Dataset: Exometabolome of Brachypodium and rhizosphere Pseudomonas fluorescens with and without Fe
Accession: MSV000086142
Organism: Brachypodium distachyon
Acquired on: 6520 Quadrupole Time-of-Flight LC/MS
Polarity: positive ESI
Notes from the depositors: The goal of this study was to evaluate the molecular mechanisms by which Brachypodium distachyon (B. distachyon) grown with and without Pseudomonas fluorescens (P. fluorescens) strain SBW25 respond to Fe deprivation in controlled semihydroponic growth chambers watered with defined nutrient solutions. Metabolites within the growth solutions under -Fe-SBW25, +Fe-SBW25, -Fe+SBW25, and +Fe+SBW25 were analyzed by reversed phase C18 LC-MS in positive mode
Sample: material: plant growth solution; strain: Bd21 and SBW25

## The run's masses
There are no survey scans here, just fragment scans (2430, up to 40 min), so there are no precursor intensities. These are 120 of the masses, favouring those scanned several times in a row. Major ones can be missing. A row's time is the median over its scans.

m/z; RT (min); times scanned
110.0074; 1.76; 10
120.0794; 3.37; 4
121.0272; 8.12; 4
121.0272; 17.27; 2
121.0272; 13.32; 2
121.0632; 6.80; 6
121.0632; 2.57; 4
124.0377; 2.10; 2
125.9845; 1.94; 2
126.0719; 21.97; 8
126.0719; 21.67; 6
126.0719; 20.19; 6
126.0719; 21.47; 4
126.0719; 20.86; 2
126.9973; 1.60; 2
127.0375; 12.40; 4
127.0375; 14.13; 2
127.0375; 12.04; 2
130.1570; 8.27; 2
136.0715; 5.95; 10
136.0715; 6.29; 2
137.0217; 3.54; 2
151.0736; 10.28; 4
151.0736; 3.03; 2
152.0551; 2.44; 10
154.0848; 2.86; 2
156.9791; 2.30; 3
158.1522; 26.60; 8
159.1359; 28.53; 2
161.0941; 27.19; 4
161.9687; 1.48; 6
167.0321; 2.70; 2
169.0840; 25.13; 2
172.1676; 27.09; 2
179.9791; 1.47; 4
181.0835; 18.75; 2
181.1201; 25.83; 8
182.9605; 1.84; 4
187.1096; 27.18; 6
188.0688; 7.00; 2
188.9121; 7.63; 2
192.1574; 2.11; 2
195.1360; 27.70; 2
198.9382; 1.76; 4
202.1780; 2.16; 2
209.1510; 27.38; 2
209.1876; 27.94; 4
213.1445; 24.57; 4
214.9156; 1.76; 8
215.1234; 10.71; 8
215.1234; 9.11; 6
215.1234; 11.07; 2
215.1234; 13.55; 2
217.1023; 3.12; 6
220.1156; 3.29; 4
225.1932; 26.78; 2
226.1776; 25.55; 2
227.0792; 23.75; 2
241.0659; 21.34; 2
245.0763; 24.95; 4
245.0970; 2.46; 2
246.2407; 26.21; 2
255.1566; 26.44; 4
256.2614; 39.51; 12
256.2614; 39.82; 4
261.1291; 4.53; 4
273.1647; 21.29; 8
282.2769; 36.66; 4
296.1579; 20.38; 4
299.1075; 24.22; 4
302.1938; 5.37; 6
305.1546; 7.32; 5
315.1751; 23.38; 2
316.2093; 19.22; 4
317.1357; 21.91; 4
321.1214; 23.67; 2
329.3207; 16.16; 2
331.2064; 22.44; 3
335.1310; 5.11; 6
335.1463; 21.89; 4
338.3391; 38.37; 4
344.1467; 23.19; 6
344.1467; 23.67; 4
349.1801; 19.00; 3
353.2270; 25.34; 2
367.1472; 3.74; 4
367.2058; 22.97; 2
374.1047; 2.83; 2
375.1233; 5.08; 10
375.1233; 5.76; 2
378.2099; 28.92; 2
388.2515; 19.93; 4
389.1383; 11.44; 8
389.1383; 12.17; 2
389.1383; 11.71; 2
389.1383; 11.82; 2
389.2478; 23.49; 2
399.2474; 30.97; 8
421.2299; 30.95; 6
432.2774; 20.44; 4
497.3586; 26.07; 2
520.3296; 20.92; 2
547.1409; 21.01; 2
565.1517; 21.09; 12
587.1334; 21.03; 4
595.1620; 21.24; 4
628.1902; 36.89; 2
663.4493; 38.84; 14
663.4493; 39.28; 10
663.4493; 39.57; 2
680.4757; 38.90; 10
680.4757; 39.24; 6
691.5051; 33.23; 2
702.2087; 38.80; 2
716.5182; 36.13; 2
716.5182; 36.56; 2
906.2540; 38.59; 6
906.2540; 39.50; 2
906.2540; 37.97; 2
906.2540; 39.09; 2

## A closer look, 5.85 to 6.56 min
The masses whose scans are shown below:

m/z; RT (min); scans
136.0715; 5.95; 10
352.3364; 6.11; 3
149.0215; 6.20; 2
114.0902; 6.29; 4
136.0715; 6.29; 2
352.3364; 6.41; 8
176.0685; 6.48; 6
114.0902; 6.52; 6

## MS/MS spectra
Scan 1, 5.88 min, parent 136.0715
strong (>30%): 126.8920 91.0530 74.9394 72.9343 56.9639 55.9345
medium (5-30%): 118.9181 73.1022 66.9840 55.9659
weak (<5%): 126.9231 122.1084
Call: Tentative composition C6H11NNaO+. Another ion of the same compound would help confirm this. Much of the strong signal is not assigned to this ion.

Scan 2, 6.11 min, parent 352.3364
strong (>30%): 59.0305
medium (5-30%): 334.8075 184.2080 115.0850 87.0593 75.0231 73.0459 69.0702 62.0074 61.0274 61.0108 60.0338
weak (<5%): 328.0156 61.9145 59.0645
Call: Small ions: 115.0850 C5H11N2O+, 69.0702 C5H9+, 61.0274 C2H5O2+.

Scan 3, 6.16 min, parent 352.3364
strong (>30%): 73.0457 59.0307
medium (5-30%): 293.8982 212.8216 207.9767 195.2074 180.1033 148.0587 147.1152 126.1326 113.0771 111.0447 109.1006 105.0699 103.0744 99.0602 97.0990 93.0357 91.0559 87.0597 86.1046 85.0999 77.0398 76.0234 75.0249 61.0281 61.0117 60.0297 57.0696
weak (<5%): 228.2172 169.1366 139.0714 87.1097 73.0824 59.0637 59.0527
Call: Small ions: 147.1152 C11H15+, 109.1006 C8H13+, 105.0699 C8H9+, 85.0999 C6H13+, 61.0281 C2H5O2+, 57.0696 C4H9+.

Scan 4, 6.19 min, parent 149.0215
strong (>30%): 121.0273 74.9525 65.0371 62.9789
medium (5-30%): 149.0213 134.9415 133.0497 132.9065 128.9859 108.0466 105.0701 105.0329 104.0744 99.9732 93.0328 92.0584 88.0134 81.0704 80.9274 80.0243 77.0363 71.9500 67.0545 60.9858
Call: Tentative composition C8H5O3+. Much of the strong signal is not assigned to this ion.

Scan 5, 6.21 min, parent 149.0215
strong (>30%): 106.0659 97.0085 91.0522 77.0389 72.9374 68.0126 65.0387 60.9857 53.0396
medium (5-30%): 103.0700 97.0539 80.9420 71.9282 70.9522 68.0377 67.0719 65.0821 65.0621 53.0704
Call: Tentative composition C8H5O3+. This scan alone may not settle the call.

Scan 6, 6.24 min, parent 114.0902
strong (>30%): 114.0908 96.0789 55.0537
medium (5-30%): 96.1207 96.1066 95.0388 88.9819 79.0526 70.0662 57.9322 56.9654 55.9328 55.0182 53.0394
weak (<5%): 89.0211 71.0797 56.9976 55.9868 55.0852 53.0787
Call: Ion formula C6H12NO+; adduct and structure open. This scan alone may not settle the call.

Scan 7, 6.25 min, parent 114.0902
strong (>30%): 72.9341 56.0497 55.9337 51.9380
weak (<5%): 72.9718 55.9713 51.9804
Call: Likely inorganic or metal-containing ion.

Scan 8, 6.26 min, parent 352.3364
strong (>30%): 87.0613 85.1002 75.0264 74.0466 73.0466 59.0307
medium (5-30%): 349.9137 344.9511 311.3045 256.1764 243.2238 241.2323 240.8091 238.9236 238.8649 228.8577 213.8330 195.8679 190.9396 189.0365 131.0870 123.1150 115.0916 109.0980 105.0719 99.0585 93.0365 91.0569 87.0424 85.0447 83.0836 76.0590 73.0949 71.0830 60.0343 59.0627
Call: Small ions: 87.0424 C4H7O2+, 85.1002 C6H13+.

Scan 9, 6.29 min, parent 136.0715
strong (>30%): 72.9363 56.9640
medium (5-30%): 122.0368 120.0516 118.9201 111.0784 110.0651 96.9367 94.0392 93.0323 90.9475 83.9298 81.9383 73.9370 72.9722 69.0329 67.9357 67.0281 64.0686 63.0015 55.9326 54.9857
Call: Tentative composition C6H11NNaO+. Another ion of the same compound would help confirm this. Much of the strong signal is not assigned to this ion.

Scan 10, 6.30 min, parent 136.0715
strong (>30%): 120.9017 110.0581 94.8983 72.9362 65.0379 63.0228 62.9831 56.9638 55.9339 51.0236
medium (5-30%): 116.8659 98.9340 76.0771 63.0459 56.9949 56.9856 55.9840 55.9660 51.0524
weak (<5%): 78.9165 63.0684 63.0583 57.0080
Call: Tentative composition C6H11NNaO+. Another ion of the same compound would help confirm this. Much of the strong signal is not assigned to this ion.

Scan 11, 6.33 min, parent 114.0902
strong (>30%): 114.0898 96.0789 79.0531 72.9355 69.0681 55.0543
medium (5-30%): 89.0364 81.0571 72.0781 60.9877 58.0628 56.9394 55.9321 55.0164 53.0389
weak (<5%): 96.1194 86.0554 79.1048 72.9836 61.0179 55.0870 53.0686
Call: Ion C6H12NO+, likely [M+H]+ of C6H11NO; structure open.
Fragment ions: 53.0389 C4H5+; 55.0164 C3H3O+; 55.0543 C4H7+; 79.0531 C6H7+; 96.0789 C6H10N+; 114.0898 precursor
Structure candidates, most likely first: Caprolactam, OC1=NCCCCC1 as [M+H]+: 0.33; Aminocaproic acid, NCCCCCC(=O)O as [M+H-H2O]+: 0.04; none of these: 0.63

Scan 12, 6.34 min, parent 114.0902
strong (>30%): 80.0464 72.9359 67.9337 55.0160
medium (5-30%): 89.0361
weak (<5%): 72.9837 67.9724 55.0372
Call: Tentative composition C6H12NO+. Much of the strong signal is not assigned to this ion.

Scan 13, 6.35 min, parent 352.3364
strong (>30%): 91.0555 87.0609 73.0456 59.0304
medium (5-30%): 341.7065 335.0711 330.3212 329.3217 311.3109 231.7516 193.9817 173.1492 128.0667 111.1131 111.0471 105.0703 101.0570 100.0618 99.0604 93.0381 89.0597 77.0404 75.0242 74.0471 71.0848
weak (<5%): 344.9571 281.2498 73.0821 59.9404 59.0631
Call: Small ions: 89.0597 C4H9O2+, 71.0848 C5H11+.

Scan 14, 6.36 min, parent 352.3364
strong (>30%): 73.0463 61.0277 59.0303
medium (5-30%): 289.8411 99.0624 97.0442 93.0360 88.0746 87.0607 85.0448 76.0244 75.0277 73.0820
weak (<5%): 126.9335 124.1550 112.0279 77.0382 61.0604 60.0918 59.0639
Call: Small ions: 88.0746 C4H10NO+, 61.0277 C2H5O2+.

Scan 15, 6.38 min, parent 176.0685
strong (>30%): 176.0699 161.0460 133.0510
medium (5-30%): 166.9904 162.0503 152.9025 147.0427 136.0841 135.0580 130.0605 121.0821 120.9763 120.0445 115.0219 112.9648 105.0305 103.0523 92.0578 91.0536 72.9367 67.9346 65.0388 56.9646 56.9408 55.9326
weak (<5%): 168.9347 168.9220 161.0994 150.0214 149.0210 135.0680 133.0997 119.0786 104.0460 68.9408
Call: Ion C10H10NO2+, likely [M+H]+ of C10H9NO2; structure open.
Fragment ions: 65.0388 C5H5+; 91.0536 C7H7+; 103.0523 C8H7+; 133.0510 C8H7NO+•; 147.0427 C9H7O2+; 161.0460 C9H7NO2+•; 176.0699 precursor

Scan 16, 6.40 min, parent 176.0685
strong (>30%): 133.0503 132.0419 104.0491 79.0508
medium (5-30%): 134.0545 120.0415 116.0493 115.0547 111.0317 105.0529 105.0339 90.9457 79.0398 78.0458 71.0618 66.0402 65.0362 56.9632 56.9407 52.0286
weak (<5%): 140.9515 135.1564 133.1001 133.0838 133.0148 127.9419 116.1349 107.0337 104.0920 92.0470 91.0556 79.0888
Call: Ion C10H10NO2+, likely [M+H]+ of C10H9NO2; structure open. This scan alone may not settle the call.
Fragment ions: 78.0458 C6H6+•; 104.0491 C7H6N+; 116.0493 C8H6N+; 133.0503 C8H7NO+•

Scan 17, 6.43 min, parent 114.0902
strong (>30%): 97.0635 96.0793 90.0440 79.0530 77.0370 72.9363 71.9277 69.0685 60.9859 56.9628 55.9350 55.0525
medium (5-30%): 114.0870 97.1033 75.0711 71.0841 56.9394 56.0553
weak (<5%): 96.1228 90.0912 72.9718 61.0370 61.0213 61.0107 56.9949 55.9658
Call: Ion C6H12NO+, likely [M+H]+ of C6H11NO; structure open. Much of the strong signal is not assigned to this ion.

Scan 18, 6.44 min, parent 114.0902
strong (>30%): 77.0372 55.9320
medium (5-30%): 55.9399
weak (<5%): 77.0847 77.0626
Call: Tentative composition C6H12NO+. Much of the strong signal is not assigned to this ion.

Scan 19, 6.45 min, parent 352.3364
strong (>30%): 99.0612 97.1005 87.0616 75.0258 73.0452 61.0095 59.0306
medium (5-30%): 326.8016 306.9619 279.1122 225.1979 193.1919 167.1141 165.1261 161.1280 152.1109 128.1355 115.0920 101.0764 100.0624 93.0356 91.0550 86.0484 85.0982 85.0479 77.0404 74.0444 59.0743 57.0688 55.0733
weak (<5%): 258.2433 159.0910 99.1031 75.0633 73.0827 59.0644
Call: Small ions: 97.1005 C7H13+, 57.0688 C4H9+.

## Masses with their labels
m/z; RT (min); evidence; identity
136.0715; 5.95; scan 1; tentatively C6H11NNaO+ (the spectrum may be mixed)
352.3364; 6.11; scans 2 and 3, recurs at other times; no label (perhaps background, or a peak's tail)
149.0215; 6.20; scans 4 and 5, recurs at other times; tentatively C8H5O3+ (the spectrum may be mixed) (perhaps background, or a peak's tail)
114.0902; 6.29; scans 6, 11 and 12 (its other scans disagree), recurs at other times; probably C6H11NO [M+H]+ (perhaps background, or a peak's tail)
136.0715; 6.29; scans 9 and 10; tentatively C6H11NNaO+ (the spectrum may be mixed)
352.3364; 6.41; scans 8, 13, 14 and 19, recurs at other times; no label (perhaps background, or a peak's tail)
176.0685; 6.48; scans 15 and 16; probably C10H9NO2 [M+H]+
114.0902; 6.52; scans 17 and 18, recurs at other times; probably C6H11NO [M+H]+ (the spectrum may be mixed) (perhaps background, or a peak's tail)